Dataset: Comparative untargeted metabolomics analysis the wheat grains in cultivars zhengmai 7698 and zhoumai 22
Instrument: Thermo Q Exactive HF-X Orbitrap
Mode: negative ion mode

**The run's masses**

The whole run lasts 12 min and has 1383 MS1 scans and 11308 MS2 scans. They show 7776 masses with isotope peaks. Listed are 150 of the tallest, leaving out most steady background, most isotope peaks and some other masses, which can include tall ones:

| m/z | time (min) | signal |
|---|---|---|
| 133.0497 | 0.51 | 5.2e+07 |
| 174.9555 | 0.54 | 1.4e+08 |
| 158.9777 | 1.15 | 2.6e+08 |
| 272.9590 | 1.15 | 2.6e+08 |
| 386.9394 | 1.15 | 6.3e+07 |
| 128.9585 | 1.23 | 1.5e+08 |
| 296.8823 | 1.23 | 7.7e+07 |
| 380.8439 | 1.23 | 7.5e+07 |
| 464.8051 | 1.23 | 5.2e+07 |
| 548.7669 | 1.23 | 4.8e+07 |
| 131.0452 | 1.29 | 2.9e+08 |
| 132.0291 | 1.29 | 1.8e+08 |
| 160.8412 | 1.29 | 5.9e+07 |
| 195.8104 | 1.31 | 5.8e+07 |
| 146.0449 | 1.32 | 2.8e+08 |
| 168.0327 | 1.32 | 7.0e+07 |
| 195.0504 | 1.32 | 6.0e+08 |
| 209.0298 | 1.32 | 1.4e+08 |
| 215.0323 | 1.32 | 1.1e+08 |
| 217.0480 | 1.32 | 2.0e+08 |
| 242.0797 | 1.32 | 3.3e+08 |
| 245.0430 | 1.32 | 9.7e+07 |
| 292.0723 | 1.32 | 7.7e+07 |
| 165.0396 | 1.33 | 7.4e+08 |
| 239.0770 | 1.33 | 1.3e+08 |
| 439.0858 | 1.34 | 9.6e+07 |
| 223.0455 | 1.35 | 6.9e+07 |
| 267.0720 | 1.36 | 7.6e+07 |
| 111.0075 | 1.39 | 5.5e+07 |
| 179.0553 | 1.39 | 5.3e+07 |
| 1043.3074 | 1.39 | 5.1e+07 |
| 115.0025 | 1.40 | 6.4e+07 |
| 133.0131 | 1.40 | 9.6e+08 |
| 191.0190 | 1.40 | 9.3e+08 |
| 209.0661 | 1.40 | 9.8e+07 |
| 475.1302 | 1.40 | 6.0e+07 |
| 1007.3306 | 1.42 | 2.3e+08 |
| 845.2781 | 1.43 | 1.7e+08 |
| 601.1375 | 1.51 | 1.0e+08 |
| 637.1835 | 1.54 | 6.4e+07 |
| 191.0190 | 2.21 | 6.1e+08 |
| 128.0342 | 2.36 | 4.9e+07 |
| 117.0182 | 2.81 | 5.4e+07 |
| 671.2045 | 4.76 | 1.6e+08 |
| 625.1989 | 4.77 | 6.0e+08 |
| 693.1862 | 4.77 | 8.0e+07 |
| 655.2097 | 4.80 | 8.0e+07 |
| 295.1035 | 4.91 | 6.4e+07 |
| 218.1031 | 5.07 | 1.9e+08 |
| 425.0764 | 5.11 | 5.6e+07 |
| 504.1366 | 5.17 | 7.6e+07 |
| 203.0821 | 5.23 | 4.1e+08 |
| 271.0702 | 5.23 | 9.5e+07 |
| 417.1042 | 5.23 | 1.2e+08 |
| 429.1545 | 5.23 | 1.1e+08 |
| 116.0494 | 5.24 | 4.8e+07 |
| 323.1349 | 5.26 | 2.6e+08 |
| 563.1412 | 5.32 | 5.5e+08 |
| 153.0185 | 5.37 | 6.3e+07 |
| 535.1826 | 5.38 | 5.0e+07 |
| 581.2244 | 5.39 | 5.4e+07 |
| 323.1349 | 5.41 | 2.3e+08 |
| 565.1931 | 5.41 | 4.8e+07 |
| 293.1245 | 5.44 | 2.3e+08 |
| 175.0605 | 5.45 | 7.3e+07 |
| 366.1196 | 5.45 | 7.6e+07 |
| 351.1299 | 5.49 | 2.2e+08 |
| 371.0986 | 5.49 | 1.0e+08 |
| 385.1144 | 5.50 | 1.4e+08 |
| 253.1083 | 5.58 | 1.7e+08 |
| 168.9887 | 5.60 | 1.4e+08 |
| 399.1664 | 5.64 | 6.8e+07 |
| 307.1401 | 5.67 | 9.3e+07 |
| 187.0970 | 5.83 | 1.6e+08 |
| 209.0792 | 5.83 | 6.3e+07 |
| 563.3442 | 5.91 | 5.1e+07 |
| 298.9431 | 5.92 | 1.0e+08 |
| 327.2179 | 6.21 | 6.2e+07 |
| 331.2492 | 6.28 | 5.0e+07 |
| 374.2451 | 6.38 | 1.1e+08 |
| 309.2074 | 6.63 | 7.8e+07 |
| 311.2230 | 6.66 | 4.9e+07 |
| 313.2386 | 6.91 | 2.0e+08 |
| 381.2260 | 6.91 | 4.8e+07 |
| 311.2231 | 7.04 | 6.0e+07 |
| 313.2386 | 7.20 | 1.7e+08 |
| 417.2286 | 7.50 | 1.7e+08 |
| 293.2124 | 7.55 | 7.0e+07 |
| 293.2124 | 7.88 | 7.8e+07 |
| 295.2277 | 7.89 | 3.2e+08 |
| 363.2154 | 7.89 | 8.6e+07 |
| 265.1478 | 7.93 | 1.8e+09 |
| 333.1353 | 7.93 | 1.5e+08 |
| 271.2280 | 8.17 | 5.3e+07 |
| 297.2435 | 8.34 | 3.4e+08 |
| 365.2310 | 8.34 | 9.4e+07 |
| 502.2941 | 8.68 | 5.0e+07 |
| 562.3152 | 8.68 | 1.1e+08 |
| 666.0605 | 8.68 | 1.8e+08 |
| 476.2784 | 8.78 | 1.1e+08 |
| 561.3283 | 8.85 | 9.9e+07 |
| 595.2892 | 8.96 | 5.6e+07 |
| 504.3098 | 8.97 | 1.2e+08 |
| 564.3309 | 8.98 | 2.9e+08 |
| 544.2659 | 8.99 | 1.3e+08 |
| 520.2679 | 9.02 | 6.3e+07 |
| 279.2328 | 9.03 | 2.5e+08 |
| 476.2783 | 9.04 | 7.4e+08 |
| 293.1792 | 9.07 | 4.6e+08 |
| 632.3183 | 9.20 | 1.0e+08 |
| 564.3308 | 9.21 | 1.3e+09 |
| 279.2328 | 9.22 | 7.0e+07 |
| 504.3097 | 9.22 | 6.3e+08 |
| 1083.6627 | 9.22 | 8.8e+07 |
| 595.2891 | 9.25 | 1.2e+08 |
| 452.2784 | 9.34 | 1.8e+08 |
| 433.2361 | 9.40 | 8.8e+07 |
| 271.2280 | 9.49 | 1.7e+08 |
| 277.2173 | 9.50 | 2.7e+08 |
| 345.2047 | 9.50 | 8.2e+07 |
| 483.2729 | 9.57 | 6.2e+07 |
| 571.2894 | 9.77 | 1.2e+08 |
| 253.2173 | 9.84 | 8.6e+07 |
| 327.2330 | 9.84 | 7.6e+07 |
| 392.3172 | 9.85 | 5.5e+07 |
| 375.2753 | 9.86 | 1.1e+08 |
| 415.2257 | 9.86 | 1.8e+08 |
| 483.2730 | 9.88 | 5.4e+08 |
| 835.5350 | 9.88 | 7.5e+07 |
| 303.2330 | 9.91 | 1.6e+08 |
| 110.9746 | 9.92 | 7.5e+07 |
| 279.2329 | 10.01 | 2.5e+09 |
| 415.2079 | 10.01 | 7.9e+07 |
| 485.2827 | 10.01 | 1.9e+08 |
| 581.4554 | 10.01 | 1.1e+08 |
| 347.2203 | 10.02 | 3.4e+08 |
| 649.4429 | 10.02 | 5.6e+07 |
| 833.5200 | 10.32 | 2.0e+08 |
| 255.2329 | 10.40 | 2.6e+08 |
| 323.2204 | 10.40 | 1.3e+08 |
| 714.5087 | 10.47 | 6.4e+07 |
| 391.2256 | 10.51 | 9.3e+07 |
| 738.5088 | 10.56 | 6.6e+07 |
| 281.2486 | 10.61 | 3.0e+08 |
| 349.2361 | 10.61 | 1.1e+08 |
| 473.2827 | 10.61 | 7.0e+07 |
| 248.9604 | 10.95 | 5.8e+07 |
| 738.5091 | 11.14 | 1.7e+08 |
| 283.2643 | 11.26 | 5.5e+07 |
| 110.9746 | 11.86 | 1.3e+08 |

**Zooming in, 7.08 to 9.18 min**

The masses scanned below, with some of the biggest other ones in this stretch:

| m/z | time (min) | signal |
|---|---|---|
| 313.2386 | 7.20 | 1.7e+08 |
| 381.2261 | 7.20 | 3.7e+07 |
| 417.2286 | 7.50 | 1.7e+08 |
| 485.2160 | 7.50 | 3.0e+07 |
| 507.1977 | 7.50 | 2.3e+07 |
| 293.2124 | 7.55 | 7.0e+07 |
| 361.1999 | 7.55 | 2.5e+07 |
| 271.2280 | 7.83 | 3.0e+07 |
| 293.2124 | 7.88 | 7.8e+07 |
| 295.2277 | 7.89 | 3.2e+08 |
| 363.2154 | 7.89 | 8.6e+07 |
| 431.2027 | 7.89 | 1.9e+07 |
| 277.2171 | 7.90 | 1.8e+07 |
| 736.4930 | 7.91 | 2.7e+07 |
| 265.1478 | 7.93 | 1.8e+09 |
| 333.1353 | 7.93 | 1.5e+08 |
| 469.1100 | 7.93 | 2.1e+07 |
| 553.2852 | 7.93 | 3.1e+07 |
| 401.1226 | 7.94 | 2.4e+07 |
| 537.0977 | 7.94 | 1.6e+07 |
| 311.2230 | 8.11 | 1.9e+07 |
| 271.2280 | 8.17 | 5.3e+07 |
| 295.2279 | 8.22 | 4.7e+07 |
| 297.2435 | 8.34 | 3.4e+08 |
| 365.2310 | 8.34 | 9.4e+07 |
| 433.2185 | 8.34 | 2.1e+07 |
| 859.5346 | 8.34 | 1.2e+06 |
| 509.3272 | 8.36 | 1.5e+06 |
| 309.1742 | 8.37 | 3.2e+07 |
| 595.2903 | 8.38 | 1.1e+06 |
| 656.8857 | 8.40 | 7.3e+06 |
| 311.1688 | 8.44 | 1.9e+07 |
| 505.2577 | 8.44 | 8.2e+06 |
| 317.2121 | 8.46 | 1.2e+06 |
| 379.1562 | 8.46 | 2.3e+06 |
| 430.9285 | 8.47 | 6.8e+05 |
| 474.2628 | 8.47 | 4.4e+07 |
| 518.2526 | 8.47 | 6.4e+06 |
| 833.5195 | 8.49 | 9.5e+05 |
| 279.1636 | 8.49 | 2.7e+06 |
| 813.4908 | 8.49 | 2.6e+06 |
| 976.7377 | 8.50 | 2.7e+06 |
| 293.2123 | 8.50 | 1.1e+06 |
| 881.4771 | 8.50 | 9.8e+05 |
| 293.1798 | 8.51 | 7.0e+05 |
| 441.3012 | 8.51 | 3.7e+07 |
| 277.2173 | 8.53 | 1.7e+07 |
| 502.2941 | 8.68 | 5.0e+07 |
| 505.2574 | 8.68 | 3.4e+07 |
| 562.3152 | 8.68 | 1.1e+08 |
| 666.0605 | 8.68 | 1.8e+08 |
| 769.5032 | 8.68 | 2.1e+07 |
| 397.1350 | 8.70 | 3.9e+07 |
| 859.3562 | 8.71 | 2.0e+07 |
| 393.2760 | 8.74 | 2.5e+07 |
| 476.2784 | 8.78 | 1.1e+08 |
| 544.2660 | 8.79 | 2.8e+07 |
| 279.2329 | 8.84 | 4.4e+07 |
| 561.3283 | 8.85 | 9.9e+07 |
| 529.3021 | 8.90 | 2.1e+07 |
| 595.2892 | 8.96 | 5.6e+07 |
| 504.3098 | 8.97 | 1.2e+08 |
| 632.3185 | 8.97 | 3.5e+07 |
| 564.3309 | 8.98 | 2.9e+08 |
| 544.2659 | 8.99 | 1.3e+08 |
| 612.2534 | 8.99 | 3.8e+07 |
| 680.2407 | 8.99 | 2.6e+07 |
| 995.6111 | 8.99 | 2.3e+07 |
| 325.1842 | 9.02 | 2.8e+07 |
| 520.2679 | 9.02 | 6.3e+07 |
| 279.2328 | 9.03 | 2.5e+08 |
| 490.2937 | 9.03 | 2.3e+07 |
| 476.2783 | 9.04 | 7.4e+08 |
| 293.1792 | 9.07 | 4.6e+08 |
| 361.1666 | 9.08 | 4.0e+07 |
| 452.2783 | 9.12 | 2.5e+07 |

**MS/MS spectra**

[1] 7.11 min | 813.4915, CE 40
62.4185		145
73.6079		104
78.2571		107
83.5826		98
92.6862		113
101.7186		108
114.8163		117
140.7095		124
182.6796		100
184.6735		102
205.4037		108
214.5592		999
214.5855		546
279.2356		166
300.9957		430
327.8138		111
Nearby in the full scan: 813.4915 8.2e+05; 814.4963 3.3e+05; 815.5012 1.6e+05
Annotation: Ion formula probably C43H74O12P-. Much of the strong signal is not assigned to this ion.

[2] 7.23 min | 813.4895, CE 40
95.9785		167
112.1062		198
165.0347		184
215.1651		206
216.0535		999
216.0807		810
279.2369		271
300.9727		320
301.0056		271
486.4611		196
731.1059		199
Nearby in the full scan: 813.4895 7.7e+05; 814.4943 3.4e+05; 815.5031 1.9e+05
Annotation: Ion formula probably C43H74O12P-. This ion alone may not settle the call.

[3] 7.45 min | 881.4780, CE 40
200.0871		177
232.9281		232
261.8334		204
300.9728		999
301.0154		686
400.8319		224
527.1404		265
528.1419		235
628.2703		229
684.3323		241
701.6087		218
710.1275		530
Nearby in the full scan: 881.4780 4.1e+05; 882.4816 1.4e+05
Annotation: Ion formula probably C44H73F3O12P-. This ion alone may not settle the call.

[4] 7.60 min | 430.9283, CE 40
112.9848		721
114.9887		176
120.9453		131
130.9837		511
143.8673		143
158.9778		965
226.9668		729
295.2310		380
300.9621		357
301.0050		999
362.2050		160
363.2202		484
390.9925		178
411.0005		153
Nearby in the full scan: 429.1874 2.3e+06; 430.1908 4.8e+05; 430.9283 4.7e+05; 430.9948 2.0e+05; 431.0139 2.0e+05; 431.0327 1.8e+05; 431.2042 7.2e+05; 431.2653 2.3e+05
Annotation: Likely inorganic or metal-containing ion. This scan alone may not settle the call. The spectrum may be mixed.

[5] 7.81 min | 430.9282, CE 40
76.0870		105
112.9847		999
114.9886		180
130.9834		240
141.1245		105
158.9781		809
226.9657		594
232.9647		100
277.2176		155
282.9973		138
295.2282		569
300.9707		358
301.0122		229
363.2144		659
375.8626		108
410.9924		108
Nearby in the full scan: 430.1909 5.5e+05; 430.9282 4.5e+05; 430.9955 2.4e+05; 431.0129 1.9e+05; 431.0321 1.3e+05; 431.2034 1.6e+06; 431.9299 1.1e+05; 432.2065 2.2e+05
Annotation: Likely inorganic or metal-containing ion. This scan alone may not settle the call. The spectrum may be mixed.

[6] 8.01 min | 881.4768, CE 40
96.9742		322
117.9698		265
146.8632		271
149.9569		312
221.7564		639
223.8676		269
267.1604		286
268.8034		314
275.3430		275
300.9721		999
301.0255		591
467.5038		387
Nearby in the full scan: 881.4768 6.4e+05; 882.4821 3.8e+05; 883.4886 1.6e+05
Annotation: Ion formula probably C44H73F3O12P-. This ion alone may not settle the call. Much of the strong signal is not assigned to this ion.

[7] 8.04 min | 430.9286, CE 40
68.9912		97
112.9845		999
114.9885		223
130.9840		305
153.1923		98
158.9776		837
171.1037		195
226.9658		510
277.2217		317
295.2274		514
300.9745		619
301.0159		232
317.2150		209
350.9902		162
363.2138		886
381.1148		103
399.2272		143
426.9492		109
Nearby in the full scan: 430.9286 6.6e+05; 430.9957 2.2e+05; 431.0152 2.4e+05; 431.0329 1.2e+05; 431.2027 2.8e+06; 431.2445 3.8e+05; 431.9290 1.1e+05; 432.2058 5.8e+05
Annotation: Likely inorganic or metal-containing ion. This scan alone may not settle the call. The spectrum may be mixed.

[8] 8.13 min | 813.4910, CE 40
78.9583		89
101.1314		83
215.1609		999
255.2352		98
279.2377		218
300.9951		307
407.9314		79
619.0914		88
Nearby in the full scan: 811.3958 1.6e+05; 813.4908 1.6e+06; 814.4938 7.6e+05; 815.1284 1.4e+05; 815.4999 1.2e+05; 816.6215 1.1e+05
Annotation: Ion formula probably C43H74O12P-. This ion alone may not settle the call. Much of the strong signal is not assigned to this ion.

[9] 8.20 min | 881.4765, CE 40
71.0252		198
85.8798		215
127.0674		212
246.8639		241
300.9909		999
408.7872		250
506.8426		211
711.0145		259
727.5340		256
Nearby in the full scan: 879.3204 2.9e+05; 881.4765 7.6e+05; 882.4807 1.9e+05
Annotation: Ion formula probably C44H73F3O12P-. This ion alone may not settle the call.

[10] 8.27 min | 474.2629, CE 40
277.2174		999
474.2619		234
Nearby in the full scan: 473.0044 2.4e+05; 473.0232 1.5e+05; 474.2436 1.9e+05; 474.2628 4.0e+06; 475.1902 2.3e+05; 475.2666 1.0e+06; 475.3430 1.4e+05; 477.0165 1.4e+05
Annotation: [M-H]- of LPE 18:3, C23H42NO7P (rule-based lipid annotation). Double-bond position and branching are not determined.

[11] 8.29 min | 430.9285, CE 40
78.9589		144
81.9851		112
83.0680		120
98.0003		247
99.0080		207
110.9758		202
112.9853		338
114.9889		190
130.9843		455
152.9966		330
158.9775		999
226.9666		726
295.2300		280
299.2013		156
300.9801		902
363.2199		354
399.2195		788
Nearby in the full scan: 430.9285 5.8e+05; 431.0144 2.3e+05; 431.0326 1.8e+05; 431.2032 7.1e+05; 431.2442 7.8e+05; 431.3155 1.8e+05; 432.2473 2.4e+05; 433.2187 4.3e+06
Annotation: Likely inorganic or metal-containing ion. This scan alone may not settle the call. The spectrum may be mixed.

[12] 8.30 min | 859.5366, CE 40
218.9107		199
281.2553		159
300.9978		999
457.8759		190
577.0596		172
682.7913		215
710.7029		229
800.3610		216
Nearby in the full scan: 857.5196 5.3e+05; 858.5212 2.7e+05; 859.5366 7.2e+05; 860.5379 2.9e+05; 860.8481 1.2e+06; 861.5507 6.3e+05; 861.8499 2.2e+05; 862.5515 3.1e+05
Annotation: Ion formula probably C45H80O13P-. This scan alone may not settle the call. Much of the strong signal is not assigned to this ion.

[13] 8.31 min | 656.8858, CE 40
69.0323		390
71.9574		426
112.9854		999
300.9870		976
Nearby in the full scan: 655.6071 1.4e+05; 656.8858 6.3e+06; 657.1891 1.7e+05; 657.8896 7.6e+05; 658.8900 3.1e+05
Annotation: Likely inorganic or metal-containing ion. This scan alone may not settle the call.

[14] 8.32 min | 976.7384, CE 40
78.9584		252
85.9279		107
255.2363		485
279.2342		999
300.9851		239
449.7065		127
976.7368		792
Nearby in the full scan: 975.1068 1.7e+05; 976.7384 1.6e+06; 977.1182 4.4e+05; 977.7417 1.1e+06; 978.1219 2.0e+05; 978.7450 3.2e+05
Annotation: Ion formula probably C57H103NO9P-. This scan alone may not settle the call.

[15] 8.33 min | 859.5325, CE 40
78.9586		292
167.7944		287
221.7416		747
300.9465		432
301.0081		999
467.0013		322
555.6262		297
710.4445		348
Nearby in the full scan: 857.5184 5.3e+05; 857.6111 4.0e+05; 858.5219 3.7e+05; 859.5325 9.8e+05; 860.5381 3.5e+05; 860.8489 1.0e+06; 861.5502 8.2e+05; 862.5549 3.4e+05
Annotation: Ion formula probably C45H80O13P-. This scan alone may not settle the call.

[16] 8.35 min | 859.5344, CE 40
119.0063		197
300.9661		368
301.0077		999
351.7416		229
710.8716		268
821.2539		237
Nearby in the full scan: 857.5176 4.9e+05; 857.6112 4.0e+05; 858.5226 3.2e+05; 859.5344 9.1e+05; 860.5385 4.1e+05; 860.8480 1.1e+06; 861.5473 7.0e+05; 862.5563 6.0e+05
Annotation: Ion formula probably C45H80O13P-. This scan alone may not settle the call.

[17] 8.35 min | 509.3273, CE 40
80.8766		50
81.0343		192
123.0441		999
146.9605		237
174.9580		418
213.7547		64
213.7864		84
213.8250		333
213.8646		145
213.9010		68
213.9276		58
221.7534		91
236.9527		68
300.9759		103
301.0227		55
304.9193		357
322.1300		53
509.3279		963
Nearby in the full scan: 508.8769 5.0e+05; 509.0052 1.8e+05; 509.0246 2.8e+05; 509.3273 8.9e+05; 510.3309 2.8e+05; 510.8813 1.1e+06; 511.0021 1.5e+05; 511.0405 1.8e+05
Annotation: No annotation. The spectrum may be mixed.

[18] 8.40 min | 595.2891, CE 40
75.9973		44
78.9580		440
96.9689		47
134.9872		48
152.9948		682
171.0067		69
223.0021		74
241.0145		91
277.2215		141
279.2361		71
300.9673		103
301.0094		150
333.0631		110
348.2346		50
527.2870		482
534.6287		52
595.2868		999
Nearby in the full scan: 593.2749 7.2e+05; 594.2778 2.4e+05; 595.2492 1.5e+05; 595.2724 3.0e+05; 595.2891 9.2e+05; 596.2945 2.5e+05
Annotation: Ion formula C27H48O12P-; adduct and structure open. This scan alone may not settle the call.
Assigned peaks:
78.9580 O3P-
96.9689 H2O4P-
152.9948 C3H6O5P-
301.0094 C11H10O8P-
595.2868 C27H48O12P- (precursor)

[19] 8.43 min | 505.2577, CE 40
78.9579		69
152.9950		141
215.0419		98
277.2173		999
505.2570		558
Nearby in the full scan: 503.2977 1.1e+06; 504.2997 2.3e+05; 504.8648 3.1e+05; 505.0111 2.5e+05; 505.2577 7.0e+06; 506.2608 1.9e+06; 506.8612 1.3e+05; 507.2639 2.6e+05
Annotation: Lipid: LPG 18:3 (C24H43O9P, [M-H]-).
Assigned peaks:
78.9579 O3P-
152.9950 C3H6O5P-
505.2570 C24H42O9P- (precursor)

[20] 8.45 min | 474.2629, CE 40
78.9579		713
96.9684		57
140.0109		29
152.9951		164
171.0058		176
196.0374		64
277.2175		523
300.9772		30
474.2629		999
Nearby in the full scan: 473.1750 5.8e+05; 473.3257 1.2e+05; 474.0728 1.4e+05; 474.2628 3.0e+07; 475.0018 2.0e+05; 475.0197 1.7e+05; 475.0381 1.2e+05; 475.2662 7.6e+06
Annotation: [M-H]- of LPE 18:3, C23H42NO7P (rule-based lipid annotation).
Assigned peaks:
78.9579 O3P-
96.9684 H2O4P-
140.0109 C2H7NO4P-
152.9951 C3H6O5P-
171.0058 C3H8O6P-
196.0374 C5H11NO5P-
474.2629 C23H41NO7P- (precursor)

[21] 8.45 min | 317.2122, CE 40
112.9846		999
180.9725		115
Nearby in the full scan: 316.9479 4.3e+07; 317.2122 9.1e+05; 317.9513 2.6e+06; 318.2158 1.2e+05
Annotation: Ion formula probably C20H29O3-. The call may need more than this one scan. Much of the strong signal is not assigned to this ion. The spectrum may be mixed.

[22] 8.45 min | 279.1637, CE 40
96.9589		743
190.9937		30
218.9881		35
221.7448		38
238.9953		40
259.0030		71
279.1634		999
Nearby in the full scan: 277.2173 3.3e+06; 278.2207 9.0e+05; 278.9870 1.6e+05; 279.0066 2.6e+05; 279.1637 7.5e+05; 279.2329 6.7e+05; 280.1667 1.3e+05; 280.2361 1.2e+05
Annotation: C13H27O4S-; most likely C13H28O4S as [M-H]-. No structure assigned. Likely class: Organic sulfuric acids and derivatives.
Possible structures for C13H28O4S [M-H]- (probability):
19% tridecyl hydrogen sulfate, CCCCCCCCCCCCCOS(=O)(=O)O
3% 2-methyldodecyl hydrogen sulfate, CCCCCCCCCCC(C)COS(=O)(=O)O
78% not listed
Assigned peaks:
96.9589 HO4S-
279.1634 C13H27O4S- (precursor)

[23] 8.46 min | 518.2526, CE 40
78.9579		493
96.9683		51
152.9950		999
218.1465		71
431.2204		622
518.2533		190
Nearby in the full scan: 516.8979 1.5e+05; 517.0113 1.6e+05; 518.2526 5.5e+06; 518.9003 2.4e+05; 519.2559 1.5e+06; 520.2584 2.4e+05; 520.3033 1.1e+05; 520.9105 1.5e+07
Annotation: Lipid LPS 18:3 (C24H42NO9P, [M-H]-); chains and positions are not fixed.
Assigned peaks:
78.9579 O3P-
96.9683 H2O4P-
152.9950 C3H6O5P-
518.2533 C24H41NO9P- (precursor)

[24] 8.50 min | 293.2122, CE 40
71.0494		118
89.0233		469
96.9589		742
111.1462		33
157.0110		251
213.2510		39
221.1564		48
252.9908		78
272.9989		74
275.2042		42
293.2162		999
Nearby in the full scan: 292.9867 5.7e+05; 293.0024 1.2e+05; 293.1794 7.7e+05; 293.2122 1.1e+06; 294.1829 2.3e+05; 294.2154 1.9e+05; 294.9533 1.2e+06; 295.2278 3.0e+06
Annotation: Unassigned. The spectrum may be mixed.

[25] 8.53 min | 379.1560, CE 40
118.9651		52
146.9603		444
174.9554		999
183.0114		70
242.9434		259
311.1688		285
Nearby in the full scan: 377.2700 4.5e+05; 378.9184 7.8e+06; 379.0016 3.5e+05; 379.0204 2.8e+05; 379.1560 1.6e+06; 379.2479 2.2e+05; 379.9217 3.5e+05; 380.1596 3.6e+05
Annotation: Ion formula probably C18H28NaO5S-. This ion alone may not settle the call. Much of the strong signal is not assigned to this ion. The spectrum may be mixed.

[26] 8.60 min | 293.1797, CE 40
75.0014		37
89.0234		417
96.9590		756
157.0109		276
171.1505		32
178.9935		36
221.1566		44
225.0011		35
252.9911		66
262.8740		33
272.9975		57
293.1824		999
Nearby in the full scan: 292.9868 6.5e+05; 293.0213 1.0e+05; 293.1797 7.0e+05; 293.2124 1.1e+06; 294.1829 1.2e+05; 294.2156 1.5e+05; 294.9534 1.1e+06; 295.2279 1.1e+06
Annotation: Ranked ion formulas (unconfirmed): C14H29O4S- 0.55. If right, neutral C14H30O4S, [M-H]-. Under C14H29O4S-: fragment formulas: 221.1566 C11H25O2S-, 96.9590 HO4S-, 89.0234 C3H5O3-. The spectrum may be mixed.

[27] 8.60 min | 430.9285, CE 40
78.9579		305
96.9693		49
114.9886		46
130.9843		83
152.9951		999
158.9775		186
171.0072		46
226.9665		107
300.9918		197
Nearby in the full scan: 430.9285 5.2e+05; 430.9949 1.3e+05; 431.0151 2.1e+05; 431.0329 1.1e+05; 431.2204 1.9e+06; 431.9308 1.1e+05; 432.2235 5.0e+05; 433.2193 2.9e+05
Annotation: Likely inorganic or metal-containing ion. The spectrum may be mixed.

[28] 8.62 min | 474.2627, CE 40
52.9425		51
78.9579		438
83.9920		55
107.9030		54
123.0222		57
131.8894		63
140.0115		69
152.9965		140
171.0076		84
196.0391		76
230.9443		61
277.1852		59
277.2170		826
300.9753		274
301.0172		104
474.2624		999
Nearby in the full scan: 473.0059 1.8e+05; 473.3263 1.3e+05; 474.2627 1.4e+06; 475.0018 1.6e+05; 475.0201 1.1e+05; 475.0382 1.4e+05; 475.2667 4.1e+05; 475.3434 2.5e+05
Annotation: LPE 18:3, C23H42NO7P, [M-H]-; lysophosphatidylethanolamine by its class-specific fragments.
Assigned peaks:
78.9579 O3P-
140.0115 C2H7NO4P-
474.2624 C23H41NO7P- (precursor)

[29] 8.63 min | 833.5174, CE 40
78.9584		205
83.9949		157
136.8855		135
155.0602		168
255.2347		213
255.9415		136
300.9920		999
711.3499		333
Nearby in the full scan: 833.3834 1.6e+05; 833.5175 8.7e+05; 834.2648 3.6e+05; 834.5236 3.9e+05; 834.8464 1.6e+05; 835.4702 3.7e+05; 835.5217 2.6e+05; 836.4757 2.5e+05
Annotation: Ion formula probably C43H78O13P-. This scan alone may not settle the call.

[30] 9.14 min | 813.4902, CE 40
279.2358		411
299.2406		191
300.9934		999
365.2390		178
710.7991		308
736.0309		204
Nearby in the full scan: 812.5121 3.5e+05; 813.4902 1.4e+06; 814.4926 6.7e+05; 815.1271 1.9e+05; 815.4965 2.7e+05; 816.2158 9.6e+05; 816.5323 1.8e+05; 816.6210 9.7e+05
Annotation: Ion formula probably C41H75NaO12P-. This ion alone may not settle the call.
Assigned peaks:
300.9934 C5H11NaO11P-

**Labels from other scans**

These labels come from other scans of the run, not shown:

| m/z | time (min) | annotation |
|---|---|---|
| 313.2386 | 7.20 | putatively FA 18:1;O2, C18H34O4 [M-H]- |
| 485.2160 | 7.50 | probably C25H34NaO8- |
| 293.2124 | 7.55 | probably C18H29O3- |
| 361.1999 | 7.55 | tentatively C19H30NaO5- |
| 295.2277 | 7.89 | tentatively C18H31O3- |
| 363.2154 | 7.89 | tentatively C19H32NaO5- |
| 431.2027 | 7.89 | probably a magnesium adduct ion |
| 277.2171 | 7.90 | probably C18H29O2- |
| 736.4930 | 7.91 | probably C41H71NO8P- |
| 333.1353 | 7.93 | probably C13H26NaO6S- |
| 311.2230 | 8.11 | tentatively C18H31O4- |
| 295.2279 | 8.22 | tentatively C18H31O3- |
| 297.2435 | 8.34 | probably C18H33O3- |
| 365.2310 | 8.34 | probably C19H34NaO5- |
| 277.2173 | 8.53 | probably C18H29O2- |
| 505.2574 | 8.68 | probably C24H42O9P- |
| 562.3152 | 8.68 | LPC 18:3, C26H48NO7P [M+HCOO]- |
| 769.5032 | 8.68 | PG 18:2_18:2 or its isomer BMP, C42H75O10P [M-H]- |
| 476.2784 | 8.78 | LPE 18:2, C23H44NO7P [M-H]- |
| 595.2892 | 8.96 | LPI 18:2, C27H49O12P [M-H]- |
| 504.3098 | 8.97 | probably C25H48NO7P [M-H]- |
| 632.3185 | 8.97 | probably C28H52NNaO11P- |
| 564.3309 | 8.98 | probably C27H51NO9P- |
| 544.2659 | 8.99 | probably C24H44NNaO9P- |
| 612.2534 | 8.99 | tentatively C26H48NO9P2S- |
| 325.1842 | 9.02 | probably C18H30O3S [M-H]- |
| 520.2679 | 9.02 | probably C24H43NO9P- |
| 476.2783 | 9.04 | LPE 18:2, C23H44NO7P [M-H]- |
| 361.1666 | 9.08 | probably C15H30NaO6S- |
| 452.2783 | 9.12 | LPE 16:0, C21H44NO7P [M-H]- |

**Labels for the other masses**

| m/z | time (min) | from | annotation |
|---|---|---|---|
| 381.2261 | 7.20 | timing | probably [M-H+HCOONa]- of the molecule that gives 313.2386 (putatively FA 18:1;O2) |
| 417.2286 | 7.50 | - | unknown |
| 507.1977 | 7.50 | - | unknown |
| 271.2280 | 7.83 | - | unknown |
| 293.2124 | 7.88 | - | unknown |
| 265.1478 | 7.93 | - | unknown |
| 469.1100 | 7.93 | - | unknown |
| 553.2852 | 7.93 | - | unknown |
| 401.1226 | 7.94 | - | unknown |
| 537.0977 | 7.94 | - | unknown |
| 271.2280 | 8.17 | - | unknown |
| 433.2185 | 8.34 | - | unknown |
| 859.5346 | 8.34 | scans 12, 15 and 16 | tentatively C45H80O13P- (the spectrum may be mixed) |
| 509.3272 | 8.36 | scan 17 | unknown |
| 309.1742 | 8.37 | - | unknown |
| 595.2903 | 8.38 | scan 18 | probably C27H48O12P- |
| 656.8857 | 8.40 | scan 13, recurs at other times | probably an inorganic or metal-containing ion (perhaps background, or a peak's tail) |
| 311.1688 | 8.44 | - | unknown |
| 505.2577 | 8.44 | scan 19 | LPG 18:3, C24H43O9P [M-H]- |
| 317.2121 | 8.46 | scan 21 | tentatively C20H29O3- (the spectrum may be mixed) |
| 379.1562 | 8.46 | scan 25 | tentatively C18H28NaO5S- (the spectrum may be mixed) |
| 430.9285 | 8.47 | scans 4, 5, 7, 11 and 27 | probably an inorganic or metal-containing ion |
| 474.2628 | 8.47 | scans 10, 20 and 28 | LPE 18:3, C23H42NO7P [M-H]- |
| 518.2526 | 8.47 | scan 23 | LPS 18:3, C24H42NO9P [M-H]- |
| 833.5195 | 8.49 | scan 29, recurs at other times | tentatively C43H78O13P- (perhaps background, or a peak's tail) |
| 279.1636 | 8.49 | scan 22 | probably C13H28O4S [M-H]- |
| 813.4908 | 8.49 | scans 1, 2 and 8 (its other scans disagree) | tentatively C43H74O12P- (the spectrum may be mixed) |
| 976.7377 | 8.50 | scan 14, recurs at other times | tentatively C57H103NO9P- (perhaps background, or a peak's tail) |
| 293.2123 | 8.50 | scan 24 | unknown |
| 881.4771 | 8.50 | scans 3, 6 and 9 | tentatively C44H73F3O12P- |
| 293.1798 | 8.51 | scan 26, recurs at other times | unknown (perhaps background, or a peak's tail) |
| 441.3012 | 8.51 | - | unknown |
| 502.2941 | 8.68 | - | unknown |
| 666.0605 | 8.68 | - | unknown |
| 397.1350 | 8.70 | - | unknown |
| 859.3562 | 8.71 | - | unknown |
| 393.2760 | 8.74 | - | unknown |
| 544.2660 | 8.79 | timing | probably [M-H+HCOONa]- of the molecule that gives 476.2784 (LPE 18:2) |
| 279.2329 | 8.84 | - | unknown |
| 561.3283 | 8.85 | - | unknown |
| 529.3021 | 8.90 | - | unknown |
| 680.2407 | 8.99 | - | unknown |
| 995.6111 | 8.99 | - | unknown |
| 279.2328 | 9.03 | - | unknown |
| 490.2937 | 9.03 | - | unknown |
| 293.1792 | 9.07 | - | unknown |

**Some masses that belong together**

- At 7.20 min, 2 masses probably come from one molecule, putatively FA 18:1;O2 (C18H34O4): 313.2386 [M-H]- and 381.2261 [M-H+HCOONa]-.
- At 8.78 min, 2 masses probably come from one molecule, LPE 18:2 (C23H44NO7P): 476.2784 [M-H]- and 544.2660 [M-H+HCOONa]-.